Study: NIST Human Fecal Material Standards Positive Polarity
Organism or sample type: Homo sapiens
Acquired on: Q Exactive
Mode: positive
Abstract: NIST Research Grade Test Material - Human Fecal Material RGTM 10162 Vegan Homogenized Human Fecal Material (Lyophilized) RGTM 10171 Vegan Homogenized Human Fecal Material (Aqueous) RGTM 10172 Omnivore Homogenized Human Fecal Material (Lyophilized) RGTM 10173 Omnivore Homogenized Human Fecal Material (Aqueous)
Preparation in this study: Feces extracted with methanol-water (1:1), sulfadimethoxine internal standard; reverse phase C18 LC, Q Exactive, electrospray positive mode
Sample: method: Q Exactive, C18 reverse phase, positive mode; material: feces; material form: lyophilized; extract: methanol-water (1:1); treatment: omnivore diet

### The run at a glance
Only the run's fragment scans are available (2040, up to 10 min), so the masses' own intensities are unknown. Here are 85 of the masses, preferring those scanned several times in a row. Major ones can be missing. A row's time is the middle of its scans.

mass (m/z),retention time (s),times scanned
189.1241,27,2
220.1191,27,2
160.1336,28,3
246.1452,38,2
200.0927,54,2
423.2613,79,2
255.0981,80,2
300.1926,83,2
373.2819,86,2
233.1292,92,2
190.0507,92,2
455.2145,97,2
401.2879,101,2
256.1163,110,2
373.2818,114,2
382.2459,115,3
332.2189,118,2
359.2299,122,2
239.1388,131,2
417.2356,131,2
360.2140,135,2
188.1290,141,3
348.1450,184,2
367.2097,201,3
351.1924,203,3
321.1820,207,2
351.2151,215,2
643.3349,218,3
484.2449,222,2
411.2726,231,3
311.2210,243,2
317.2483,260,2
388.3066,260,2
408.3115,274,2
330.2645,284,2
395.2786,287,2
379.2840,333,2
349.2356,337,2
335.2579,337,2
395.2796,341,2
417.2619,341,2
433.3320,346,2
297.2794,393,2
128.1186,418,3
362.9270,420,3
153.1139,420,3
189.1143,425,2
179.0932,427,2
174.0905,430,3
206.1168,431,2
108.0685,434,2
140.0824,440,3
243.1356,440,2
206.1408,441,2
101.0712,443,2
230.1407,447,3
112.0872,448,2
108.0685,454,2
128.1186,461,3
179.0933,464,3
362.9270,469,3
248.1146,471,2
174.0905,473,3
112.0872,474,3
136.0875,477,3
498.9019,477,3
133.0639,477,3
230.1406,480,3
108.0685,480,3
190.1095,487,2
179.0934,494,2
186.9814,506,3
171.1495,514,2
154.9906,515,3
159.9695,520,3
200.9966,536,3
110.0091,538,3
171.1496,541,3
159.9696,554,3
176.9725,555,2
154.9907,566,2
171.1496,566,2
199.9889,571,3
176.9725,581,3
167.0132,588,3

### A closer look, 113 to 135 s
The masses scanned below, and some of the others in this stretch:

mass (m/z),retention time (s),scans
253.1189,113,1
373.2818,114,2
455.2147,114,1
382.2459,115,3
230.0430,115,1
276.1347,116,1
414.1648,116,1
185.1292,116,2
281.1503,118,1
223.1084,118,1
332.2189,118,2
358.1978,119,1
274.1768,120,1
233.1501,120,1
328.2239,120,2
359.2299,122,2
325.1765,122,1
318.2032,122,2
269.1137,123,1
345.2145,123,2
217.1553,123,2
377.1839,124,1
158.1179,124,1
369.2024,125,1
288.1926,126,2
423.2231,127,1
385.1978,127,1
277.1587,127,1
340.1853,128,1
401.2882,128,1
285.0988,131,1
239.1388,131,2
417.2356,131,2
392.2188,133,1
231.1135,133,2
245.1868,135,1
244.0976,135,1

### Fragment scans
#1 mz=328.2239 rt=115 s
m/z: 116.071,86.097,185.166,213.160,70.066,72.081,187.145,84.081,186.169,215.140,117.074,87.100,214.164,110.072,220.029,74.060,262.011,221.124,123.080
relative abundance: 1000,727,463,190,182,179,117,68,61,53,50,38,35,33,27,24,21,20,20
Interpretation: Likely formula C16H29N3O4 ([M+H]+, ion C16H30N3O4+). Class: Carboxylic acids and derivatives.
Ranked candidates for C16H29N3O4 [M+H]+:
  Ile-Val-Pro, CCC(C)C(N)C(=O)NC(C(=O)N1CCCC1C(=O)O)C(C)C: 0.10
  Val-Ile-Pro, CCC(C)C(NC(=O)C(N)C(C)C)C(=O)N1CCCC1C(=O)O: 0.08
  Leu-Val-Pro, CC(C)CC(N)C(=O)NC(C(=O)N1CCCC1C(=O)O)C(C)C: 0.06
  Val-Leu-Pro, CC(C)CC(NC(=O)C(N)C(C)C)C(=O)N1CCCC1C(=O)O: 0.04
  something else: 0.72
Annotated peaks:
  215.140 C10H19N2O3+ (loss of C6H11NO)
  213.160 C11H21N2O2+ (loss of C5H9NO2)
  187.145 C9H19N2O2+ (loss of C7H11NO2)
  185.166 C10H21N2O+ (loss of C6H9NO3)
  116.071 C5H10NO2+
  86.097 C5H12N+
  84.081 C5H10N+
  72.081 C4H10N+
  70.066 C4H8N+

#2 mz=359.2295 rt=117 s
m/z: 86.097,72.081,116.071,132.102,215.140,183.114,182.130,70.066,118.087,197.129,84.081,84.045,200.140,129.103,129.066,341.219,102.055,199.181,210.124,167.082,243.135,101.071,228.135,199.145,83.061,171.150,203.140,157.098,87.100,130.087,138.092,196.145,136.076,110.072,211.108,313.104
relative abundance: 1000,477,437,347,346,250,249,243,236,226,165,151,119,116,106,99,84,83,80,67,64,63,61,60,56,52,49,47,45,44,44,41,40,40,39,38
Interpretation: [M+H]+ of C16H30N4O5; a weak lead is Gln-Val-Leu, CC(C)CC(NC(=O)C(NC(=O)C(N)CCC(N)=O)C(C)C)C(=O)O or something close to it.
Ranked candidates for C16H30N4O5 [M+H]+:
  Gln-Val-Leu, CC(C)CC(NC(=O)C(NC(=O)C(N)CCC(N)=O)C(C)C)C(=O)O: 0.33
  Gln-Val-Ile, CCC(C)C(NC(=O)C(NC(=O)C(N)CCC(N)=O)C(C)C)C(=O)O: 0.12
  something else: 0.55
Annotated peaks:
  341.219 C16H29N4O4+ (loss of H2O)
  243.135 C11H19N2O4+ (loss of C5H12N2O)
  228.135 C10H18N3O3+ (loss of C6H13NO2)
  215.140 C10H19N2O3+ (loss of C6H12N2O2)
  210.124 C10H16N3O2+ (loss of C6H15NO3)
  203.140 C9H19N2O3+ (loss of C7H12N2O2)
  200.140 C9H18N3O2+ (loss of C7H13NO3)
  199.181 C11H23N2O+ (loss of C5H8N2O4)
  199.145 C10H19N2O2+ (loss of C6H12N2O3)
  197.129 C10H17N2O2+ (loss of C6H14N2O3)
  196.145 C10H18N3O+ (loss of C6H13NO4)
  183.114 C9H15N2O2+ (loss of C7H16N2O3)
  182.130 C9H16N3O+ (loss of C7H15NO4)
  171.150 C9H19N2O+ (loss of C7H12N2O4)
  167.082 C8H11N2O2+ (loss of C8H20N2O3)
  157.098 C7H13N2O2+
  138.092 C8H12NO+
  136.076 C8H10NO+
  132.102 C6H14NO2+
  130.087 C6H12NO2+
  129.103 C6H13N2O+
  129.066 C5H9N2O2+
  118.087 C5H12NO2+
  116.071 C5H10NO2+
  102.055 C4H8NO2+
  101.071 C4H9N2O+
  86.097 C5H12N+
  84.081 C5H10N+
  84.045 C4H6NO+
  83.061 C4H7N2+
  72.081 C4H10N+
  70.066 C4H8N+

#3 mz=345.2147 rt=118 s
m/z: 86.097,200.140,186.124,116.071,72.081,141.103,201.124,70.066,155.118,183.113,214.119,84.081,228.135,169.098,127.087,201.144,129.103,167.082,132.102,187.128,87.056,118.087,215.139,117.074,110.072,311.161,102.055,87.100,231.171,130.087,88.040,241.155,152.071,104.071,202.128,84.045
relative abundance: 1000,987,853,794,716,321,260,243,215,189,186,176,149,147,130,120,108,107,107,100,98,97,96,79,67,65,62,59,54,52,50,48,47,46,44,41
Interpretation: [M+H]+ of C15H28N4O5; a weak lead is Asn-Ile-Val, CCC(C)C(NC(=O)C(N)CC(N)=O)C(=O)NC(C(=O)O)C(C)C or something close to it.
Ranked candidates for C15H28N4O5 [M+H]+:
  Asn-Ile-Val, CCC(C)C(NC(=O)C(N)CC(N)=O)C(=O)NC(C(=O)O)C(C)C: 0.29
  Asn-Leu-Val, CC(C)CC(NC(=O)C(N)CC(N)=O)C(=O)NC(C(=O)O)C(C)C: 0.07
  something else: 0.64
Annotated peaks:
  241.155 C12H21N2O3+ (loss of C3H8N2O2)
  231.171 C11H23N2O3+ (loss of C4H6N2O2)
  228.135 C10H18N3O3+ (loss of C5H11NO2)
  215.139 C10H19N2O3+ (loss of C5H10N2O2)
  214.119 C9H16N3O3+ (loss of C6H13NO2)
  201.124 C9H17N2O3+ (loss of C6H12N2O2)
  200.140 C9H18N3O2+ (loss of C6H11NO3)
  186.124 C8H16N3O2+ (loss of C7H13NO3)
  183.113 C9H15N2O2+ (loss of C6H14N2O3)
  169.098 C8H13N2O2+ (loss of C7H16N2O3)
  167.082 C8H11N2O2+ (loss of C7H18N2O3)
  155.118 C8H15N2O+ (loss of C7H14N2O4)
  152.071 C8H10NO2+ (loss of C7H19N3O3)
  141.103 C7H13N2O+
  132.102 C6H14NO2+
  130.087 C6H12NO2+
  129.103 C6H13N2O+
  127.087 C6H11N2O+
  118.087 C5H12NO2+
  116.071 C5H10NO2+
  110.072 C5H8N3+
  104.071 C4H10NO2+
  102.055 C4H8NO2+
  88.040 C3H6NO2+
  87.056 C3H7N2O+
  86.097 C5H12N+
  84.081 C5H10N+
  84.045 C4H6NO+
  72.081 C4H10N+
  70.066 C4H8N+

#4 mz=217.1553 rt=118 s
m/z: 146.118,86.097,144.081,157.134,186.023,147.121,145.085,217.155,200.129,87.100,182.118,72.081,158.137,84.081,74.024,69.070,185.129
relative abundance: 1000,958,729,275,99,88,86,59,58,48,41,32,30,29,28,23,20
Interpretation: Likely formula C10H20N2O3 ([M+H]+, ion C10H21N2O3+).
Ranked candidates for C10H20N2O3 [M+H]+:
  COC(=O)C(CC(C)C)NC(=O)C(C)N (in silico): 0.07
  CCC(C)C(NC(=O)C(C)N)C(=O)OC (in silico): 0.03
  something else: 0.90
Annotated peaks:
  217.155 C10H21N2O3+ precursor
  200.129 C10H18NO3+ (loss of NH3)
  182.118 C10H16NO2+ (loss of H2O + NH3)
  157.134 C8H17N2O+ (loss of C2H4O2)
  146.118 C7H16NO2+ (loss of C3H5NO)
  86.097 C5H12N+ (loss of C5H9NO3)

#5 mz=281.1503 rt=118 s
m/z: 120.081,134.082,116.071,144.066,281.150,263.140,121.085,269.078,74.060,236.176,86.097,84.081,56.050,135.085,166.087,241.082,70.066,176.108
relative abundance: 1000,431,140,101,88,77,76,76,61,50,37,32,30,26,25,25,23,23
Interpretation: Likely formula C14H20N2O4 ([M+H]+, ion C14H21N2O4+).
Ranked candidates for C14H20N2O4 [M+H]+:
  COC(=O)C(NC(=O)C(N)Cc1ccccc1)C(C)O (in silico): 0.21
  something else: 0.79
Annotated peaks:
  281.150 C14H21N2O4+ precursor
  263.140 C14H19N2O3+ (loss of H2O)
  144.066 C6H10NO3+ (loss of C8H11NO)
  134.082 C5H12NO3+ (loss of C9H9NO)
  120.081 C8H10N+ (loss of C6H11NO4)
  116.071 C5H10NO2+ (loss of C9H11NO2)
  74.060 C3H8NO+

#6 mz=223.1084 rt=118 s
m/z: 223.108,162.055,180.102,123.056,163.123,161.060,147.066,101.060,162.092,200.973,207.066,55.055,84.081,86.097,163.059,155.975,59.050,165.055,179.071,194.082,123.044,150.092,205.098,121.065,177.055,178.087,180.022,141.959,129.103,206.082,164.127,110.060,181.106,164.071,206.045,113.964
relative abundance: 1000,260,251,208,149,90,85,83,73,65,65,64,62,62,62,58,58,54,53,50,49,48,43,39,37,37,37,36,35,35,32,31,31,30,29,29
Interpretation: Likely formula C11H15N2O3 ([M]+, ion C11H15N2O3+).
Ranked candidates for C11H15N2O3 [M]+:
  5-(3-carbamoylpyridin-1-ium-1-yl)pentanoic acid, NC(=O)c1ccc[n+](CCCCC(=O)O)c1: 0.49
  5-(4-carbamoylpyridin-1-ium-1-yl)pentanoic acid, NC(=O)c1cc[n+](CCCCC(=O)O)cc1: 0.05
  something else: 0.46
Annotated peaks:
  223.108 C11H15N2O3+ precursor
  206.082 C11H12NO3+ (loss of NH3)
  205.098 C11H13N2O2+ (loss of H2O)
  194.082 C10H12NO3+ (loss of CH3N)
  180.102 C10H14NO2+ (loss of HNCO)
  179.071 C10H11O3+ (loss of CH4N2)
  178.087 C10H12NO2+ (loss of CH3NO)
  177.055 C10H9O3+ (loss of CH6N2)
  165.055 C9H9O3+ (loss of C2H6N2)
  164.071 C9H10NO2+ (loss of C2H5NO)
  162.092 C10H12NO+ (loss of CH3NO2)
  162.055 C9H8NO2+ (loss of C2H7NO)
  161.060 C10H9O2+ (loss of CH6N2O)
  150.092 C9H12NO+ (loss of C2H3NO2)
  123.056 C6H7N2O+ (loss of C5H8O2)
  123.044 C7H7O2+ (loss of C4H8N2O)
  121.065 C8H9O+ (loss of C3H6N2O2)
  110.060 C6H8NO+ (loss of C5H7NO2)
  101.060 C5H9O2+ (loss of C6H6N2O)
  86.097 C5H12N+ (loss of C6H3NO3)
  84.081 C5H10N+ (loss of C6H5NO3)
  59.050 C3H7O+ (loss of C8H8N2O2)
  55.055 C4H7+ (loss of C7H8N2O3)

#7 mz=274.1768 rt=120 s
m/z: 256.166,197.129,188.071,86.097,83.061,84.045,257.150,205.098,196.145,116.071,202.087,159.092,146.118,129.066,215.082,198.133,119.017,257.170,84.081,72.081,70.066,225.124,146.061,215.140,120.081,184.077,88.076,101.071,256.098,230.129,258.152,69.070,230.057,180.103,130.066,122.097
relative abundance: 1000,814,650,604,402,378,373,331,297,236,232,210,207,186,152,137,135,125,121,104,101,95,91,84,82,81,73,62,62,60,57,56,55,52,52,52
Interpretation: Likely formula C12H23N3O4 ([M+H]+, ion C12H24N3O4+). Class: Carboxylic acids and derivatives.
Annotated peaks:
  257.150 C12H21N2O4+ (loss of NH3)
  256.166 C12H22N3O3+ (loss of H2O)
  225.124 C11H17N2O3+
  215.140 C10H19N2O3+ (loss of C2H5NO)
  197.129 C10H17N2O2+ (loss of C2H7NO2)
  196.145 C10H18N3O+ (loss of C2H6O3)
  180.103 C10H14NO2+
  159.092 C10H11N2+
  146.118 C7H16NO2+ (loss of C5H8N2O2)
  146.061 C9H8NO+
  130.066 C9H8N+
  129.066 C5H9N2O2+ (loss of C7H15NO2)
  122.097 C8H12N+ (loss of C4H12N2O4)
  120.081 C8H10N+
  116.071 C5H10NO2+ (loss of C7H14N2O2)
  101.071 C4H9N2O+ (loss of C8H15NO3)
  88.076 C4H10NO+ (loss of C8H14N2O3)
  86.097 C5H12N+ (loss of C7H12N2O4)
  84.081 C5H10N+ (loss of C7H14N2O4)
  84.045 C4H6NO+ (loss of C8H18N2O3)
  83.061 C4H7N2+ (loss of C8H17NO4)
  72.081 C4H10N+
  70.066 C4H8N+
  69.070 C5H9+

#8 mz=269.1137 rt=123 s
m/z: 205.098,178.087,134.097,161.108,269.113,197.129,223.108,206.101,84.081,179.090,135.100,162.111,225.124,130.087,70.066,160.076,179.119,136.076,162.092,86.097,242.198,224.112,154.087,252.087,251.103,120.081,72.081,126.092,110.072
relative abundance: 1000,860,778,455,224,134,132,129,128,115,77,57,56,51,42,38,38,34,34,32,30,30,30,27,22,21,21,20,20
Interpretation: Likely formula C12H16N2O5 ([M+H]+, ion C12H17N2O5+). Class: Carboxylic acids and derivatives.
Ranked candidates for C12H16N2O5 [M+H]+:
  NC(CCCCn1c(C=O)ccc1C(=O)O)C(=O)O (in silico): 0.18
  something else: 0.82
Annotated peaks:
  269.113 C12H17N2O5+ precursor
  225.124 C11H17N2O3+ (loss of CO2)
  223.108 C11H15N2O3+ (loss of CH2O2)
  205.098 C11H13N2O2+ (loss of CH2O2 + H2O)
  197.129 C10H17N2O2+ (loss of C2O3)
  178.087 C10H12NO2+ (loss of C2H5NO3)
  161.108 C10H13N2+ (loss of C2H4O5)
  134.097 C9H12N+ (loss of C3H5NO5)
  130.087 C6H12NO2+ (loss of C6H5NO3)
  84.081 C5H10N+ (loss of C7H7NO5)
  70.066 C4H8N+ (loss of C8H9NO5)

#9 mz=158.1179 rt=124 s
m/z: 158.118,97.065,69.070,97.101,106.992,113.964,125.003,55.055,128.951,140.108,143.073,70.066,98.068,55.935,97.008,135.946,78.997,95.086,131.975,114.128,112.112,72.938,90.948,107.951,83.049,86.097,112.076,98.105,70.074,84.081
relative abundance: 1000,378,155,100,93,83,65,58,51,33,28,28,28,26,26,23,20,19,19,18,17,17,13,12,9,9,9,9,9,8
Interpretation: Composition C8H16NO2+; not identified further.
Annotated peaks:
  158.118 C8H16NO2+ precursor
  140.108 C8H14NO+ (loss of H2O)
  114.128 C7H16N+ (loss of CO2)
  112.112 C7H14N+ (loss of CH2O2)
  97.101 C7H13+ (loss of CH3NO2)
  97.065 C6H9O+ (loss of C2H7NO)
  95.086 C7H11+ (loss of CH5NO2)
  70.066 C4H8N+ (loss of C4H8O2)
  69.070 C5H9+ (loss of C3H7NO2)
  55.055 C4H7+ (loss of C4H9NO2)

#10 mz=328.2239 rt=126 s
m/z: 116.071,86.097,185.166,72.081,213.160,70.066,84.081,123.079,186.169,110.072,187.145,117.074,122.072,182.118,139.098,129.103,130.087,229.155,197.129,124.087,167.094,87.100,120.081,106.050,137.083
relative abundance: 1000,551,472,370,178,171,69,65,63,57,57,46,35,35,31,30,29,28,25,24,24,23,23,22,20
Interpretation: Likely formula C16H29N3O4 ([M+H]+, ion C16H30N3O4+). Class: Carboxylic acids and derivatives.
Ranked candidates for C16H29N3O4 [M+H]+:
  Ile-Val-Pro, CCC(C)C(N)C(=O)NC(C(=O)N1CCCC1C(=O)O)C(C)C: 0.10
  Val-Ile-Pro, CCC(C)C(NC(=O)C(N)C(C)C)C(=O)N1CCCC1C(=O)O: 0.08
  Leu-Val-Pro, CC(C)CC(N)C(=O)NC(C(=O)N1CCCC1C(=O)O)C(C)C: 0.06
  Val-Leu-Pro, CC(C)CC(NC(=O)C(N)C(C)C)C(=O)N1CCCC1C(=O)O: 0.04
  something else: 0.72
Annotated peaks:
  213.160 C11H21N2O2+ (loss of C5H9NO2)
  187.145 C9H19N2O2+ (loss of C7H11NO2)
  185.166 C10H21N2O+ (loss of C6H9NO3)
  116.071 C5H10NO2+
  110.072 C5H8N3+
  86.097 C5H12N+
  84.081 C5H10N+
  72.081 C4H10N+
  70.066 C4H8N+

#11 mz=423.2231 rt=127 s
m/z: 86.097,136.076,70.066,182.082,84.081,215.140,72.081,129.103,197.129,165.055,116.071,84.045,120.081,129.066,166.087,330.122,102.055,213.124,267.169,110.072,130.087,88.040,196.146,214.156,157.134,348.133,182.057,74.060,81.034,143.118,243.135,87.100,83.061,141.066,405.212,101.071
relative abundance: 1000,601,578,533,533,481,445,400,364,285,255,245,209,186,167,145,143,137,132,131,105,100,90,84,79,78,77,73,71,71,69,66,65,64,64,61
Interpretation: [M+H]+ of C20H30N4O6; a weak lead is Gln-Leu-Tyr, CC(C)CC(NC(=O)C(N)CCC(N)=O)C(=O)NC(Cc1ccc(O)cc1)C(=O)O or something close to it. Class: Polypeptides.
Annotated peaks:
  330.122 C17H18N2O5+•
  243.135 C11H19N2O4+ (loss of C9H12N2O2)
  215.140 C10H19N2O3+
  214.156 C10H20N3O2+
  213.124 C10H17N2O3+
  197.129 C10H17N2O2+
  196.146 C10H18N3O+
  182.082 C9H12NO3+
  182.057 C7H8N3O3+
  166.087 C9H12NO2+
  165.055 C9H9O3+
  157.134 C8H17N2O+
  143.118 C7H15N2O+
  141.066 C6H9N2O2+
  136.076 C8H10NO+
  130.087 C6H12NO2+
  129.103 C6H13N2O+
  129.066 C5H9N2O2+
  120.081 C8H10N+
  116.071 C5H10NO2+
  110.072 C5H8N3+
  102.055 C4H8NO2+
  101.071 C4H9N2O+
  88.040 C3H6NO2+
  86.097 C5H12N+
  84.081 C5H10N+
  84.045 C4H6NO+
  83.061 C4H7N2+
  81.034 C5H5O+
  74.060 C3H8NO+
  72.081 C4H10N+
  70.066 C4H8N+

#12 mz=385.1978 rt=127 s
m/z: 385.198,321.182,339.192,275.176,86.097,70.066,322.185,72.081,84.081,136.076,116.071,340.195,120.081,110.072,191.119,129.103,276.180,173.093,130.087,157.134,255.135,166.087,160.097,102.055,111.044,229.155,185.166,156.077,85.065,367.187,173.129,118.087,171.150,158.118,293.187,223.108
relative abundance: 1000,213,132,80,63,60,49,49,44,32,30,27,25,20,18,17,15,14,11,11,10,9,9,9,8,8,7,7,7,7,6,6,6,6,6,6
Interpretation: Best formula C18H28N2O7 as [M+H]+; not identified further.
Annotated peaks:
  385.198 C18H29N2O7+ precursor
  339.192 C17H27N2O5+ (loss of CH2O2)
  321.182 C17H25N2O4+ (loss of CH2O2 + H2O)
  275.176 C16H23N2O2+ (loss of C2H6O5)
  255.135 C12H19N2O4+ (loss of C6H10O3)
  191.119 C11H15N2O+ (loss of C7H14O6)
  173.093 C7H13N2O3+
  166.087 C9H12NO2+
  160.097 C7H14NO3+
  157.134 C8H17N2O+
  136.076 C8H10NO+
  130.087 C6H12NO2+
  129.103 C6H13N2O+
  120.081 C8H10N+
  116.071 C5H10NO2+
  102.055 C4H8NO2+
  86.097 C5H12N+
  84.081 C5H10N+
  72.081 C4H10N+
  70.066 C4H8N+

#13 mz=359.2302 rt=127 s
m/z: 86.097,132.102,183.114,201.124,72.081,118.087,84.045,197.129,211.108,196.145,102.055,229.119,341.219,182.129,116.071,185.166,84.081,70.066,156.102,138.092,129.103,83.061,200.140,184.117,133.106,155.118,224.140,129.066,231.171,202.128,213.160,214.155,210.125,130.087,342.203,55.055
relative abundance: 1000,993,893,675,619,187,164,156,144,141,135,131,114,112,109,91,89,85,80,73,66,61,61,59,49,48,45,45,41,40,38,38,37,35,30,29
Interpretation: [M+H]+ of C16H30N4O5; a weak lead is Gln-Val-Leu, CC(C)CC(NC(=O)C(NC(=O)C(N)CCC(N)=O)C(C)C)C(=O)O or something close to it.
Ranked candidates for C16H30N4O5 [M+H]+:
  Gln-Val-Leu, CC(C)CC(NC(=O)C(NC(=O)C(N)CCC(N)=O)C(C)C)C(=O)O: 0.33
  Gln-Val-Ile, CCC(C)C(NC(=O)C(NC(=O)C(N)CCC(N)=O)C(C)C)C(=O)O: 0.12
  something else: 0.55
Annotated peaks:
  341.219 C16H29N4O4+ (loss of H2O)
  231.171 C11H23N2O3+ (loss of C5H8N2O2)
  229.119 C10H17N2O4+ (loss of C6H14N2O)
  224.140 C11H18N3O2+ (loss of C5H13NO3)
  211.108 C10H15N2O3+ (loss of C6H16N2O2)
  201.124 C9H17N2O3+ (loss of C7H14N2O2)
  200.140 C9H18N3O2+ (loss of C7H13NO3)
  197.129 C10H17N2O2+ (loss of C6H14N2O3)
  196.145 C10H18N3O+ (loss of C6H13NO4)
  185.166 C10H21N2O+ (loss of C6H10N2O4)
  183.114 C9H15N2O2+ (loss of C7H16N2O3)
  182.129 C9H16N3O+ (loss of C7H15NO4)
  156.102 C8H14NO2+
  155.118 C8H15N2O+
  138.092 C8H12NO+
  132.102 C6H14NO2+
  129.103 C6H13N2O+
  129.066 C5H9N2O2+
  118.087 C5H12NO2+
  116.071 C5H10NO2+
  102.055 C4H8NO2+
  86.097 C5H12N+
  84.081 C5H10N+
  84.045 C4H6NO+
  83.061 C4H7N2+
  72.081 C4H10N+
  70.066 C4H8N+

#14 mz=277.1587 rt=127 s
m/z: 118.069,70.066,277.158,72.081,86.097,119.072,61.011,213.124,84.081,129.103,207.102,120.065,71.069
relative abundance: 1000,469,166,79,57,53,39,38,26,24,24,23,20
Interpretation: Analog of Met-Leu (CSCCC(N)C(=O)NC(CC(C)C)C(=O)O); mass difference +14.0157, +CH2. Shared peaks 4, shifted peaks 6. Ion C12H25N2O3S+, neutral C12H24N2O3S. Likely change: one more CH2 (methylated form or homolog). The formula is firmer than the structure.
Annotated peaks:
  277.158 C12H25N2O3S+ precursor
  118.069 C5H12NS+ (loss of C7H13NO3)
  86.097 C5H12N+ (loss of C7H13NO3S)
  84.081 C5H10N+ (loss of C7H15NO3S)
  70.066 C4H8N+
  61.011 C2H5S+

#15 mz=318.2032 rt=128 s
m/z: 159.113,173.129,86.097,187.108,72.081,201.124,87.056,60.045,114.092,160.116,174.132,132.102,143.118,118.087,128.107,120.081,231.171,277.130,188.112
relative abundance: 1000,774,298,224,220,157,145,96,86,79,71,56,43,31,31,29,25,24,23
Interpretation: Likely formula C14H27N3O5 ([M+H]+, ion C14H28N3O5+). Class: Carboxylic acids and derivatives.
Ranked candidates for C14H27N3O5 [M+H]+:
  Ser-Val-Ile, CCC(C)C(NC(=O)C(NC(=O)C(N)CO)C(C)C)C(=O)O: 0.20
  Ser-Val-Leu, CC(C)CC(NC(=O)C(NC(=O)C(N)CO)C(C)C)C(=O)O: 0.15
  Ser-Leu-Val, CC(C)CC(NC(=O)C(N)CO)C(=O)NC(C(=O)O)C(C)C: 0.07
  something else: 0.58
Annotated peaks:
  201.124 C9H17N2O3+ (loss of C5H11NO2)
  187.108 C8H15N2O3+ (loss of C6H13NO2)
  173.129 C8H17N2O2+ (loss of C6H11NO3)
  159.113 C7H15N2O2+ (loss of C7H13NO3)
  143.118 C7H15N2O+ (loss of C7H13NO4)
  132.102 C6H14NO2+ (loss of C8H14N2O3)
  114.092 C6H12NO+
  87.056 C3H7N2O+
  86.097 C5H12N+
  72.081 C4H10N+
  60.045 C2H6NO+

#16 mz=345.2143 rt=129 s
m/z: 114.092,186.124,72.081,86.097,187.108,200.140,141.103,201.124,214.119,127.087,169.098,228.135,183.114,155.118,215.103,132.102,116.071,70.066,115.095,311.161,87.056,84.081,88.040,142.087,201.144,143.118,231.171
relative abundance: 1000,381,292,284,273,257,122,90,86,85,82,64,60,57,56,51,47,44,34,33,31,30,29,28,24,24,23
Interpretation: Likely formula C15H28N4O5 ([M+H]+, ion C15H29N4O5+).
Annotated peaks:
  228.135 C10H18N3O3+ (loss of C5H11NO2)
  215.103 C9H15N2O4+ (loss of C6H14N2O)
  214.119 C9H16N3O3+ (loss of C6H13NO2)
  201.124 C9H17N2O3+ (loss of C6H12N2O2)
  200.140 C9H18N3O2+ (loss of C6H11NO3)
  187.108 C8H15N2O3+ (loss of C7H14N2O2)
  186.124 C8H16N3O2+ (loss of C7H13NO3)
  183.114 C9H15N2O2+ (loss of C6H14N2O3)
  169.098 C8H13N2O2+ (loss of C7H16N2O3)
  155.118 C8H15N2O+ (loss of C7H14N2O4)
  141.103 C7H13N2O+
  132.102 C6H14NO2+
  127.087 C6H11N2O+
  116.071 C5H10NO2+
  114.092 C6H12NO+
  86.097 C5H12N+
  72.081 C4H10N+
  70.066 C4H8N+

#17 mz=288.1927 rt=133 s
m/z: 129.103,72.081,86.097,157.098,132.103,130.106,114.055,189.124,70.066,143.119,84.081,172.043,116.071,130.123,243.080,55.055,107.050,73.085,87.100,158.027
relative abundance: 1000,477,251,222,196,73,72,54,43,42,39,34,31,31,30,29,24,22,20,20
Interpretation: Likely formula C13H25N3O4 ([M+H]+, ion C13H26N3O4+). Class: Carboxylic acids and derivatives.
Ranked candidates for C13H25N3O4 [M+H]+:
  Gly-Val-Leu, CC(C)CC(NC(=O)C(NC(=O)CN)C(C)C)C(=O)O: 0.32
  Gly-Val-Ile, CCC(C)C(NC(=O)C(NC(=O)CN)C(C)C)C(=O)O: 0.07
  something else: 0.61
Annotated peaks:
  189.124 C8H17N2O3+ (loss of C5H9NO)
  157.098 C7H13N2O2+ (loss of C6H13NO2)
  143.119 C7H15N2O+ (loss of C6H11NO3)
  132.103 C6H14NO2+ (loss of C7H12N2O2)
  129.103 C6H13N2O+ (loss of C7H13NO3)
  114.055 C5H8NO2+ (loss of C8H18N2O2)
  86.097 C5H12N+
  72.081 C4H10N+
  70.066 C4H8N+

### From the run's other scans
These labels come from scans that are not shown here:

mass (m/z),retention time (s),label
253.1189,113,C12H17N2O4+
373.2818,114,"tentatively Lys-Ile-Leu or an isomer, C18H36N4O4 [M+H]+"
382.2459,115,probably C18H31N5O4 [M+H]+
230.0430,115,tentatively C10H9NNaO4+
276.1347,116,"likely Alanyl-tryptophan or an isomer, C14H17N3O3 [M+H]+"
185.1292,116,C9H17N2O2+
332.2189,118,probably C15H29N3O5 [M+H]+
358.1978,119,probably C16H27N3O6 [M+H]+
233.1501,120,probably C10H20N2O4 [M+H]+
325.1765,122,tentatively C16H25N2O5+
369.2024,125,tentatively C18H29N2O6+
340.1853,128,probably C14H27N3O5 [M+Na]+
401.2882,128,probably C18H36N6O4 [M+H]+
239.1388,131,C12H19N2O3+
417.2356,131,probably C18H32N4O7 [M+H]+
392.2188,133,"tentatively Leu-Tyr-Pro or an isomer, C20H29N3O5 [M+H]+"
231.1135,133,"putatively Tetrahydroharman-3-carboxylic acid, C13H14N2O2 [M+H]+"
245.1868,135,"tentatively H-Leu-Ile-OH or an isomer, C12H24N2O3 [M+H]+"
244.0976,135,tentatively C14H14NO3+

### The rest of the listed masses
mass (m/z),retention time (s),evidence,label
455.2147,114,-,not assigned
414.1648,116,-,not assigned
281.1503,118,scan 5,probably C14H20N2O4 [M+H]+
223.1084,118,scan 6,probably C11H15N2O3 [M]+
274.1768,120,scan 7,probably C12H23N3O4 [M+H]+
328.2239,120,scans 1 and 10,probably C16H29N3O4 [M+H]+
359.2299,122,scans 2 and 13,"tentatively Gln-Val-Leu or an isomer, C16H30N4O5 [M+H]+"
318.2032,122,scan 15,probably C14H27N3O5 [M+H]+
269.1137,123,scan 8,probably C12H16N2O5 [M+H]+
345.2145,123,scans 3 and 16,"tentatively Asn-Ile-Val or an isomer, C15H28N4O5 [M+H]+"
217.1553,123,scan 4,probably C10H20N2O3 [M+H]+
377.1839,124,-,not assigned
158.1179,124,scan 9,C8H16NO2+
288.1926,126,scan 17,probably C13H25N3O4 [M+H]+
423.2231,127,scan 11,"tentatively Gln-Leu-Tyr or an isomer, C20H30N4O6 [M+H]+"
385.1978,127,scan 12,probably C18H28N2O7 [M+H]+
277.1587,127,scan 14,C12H25N2O3S+
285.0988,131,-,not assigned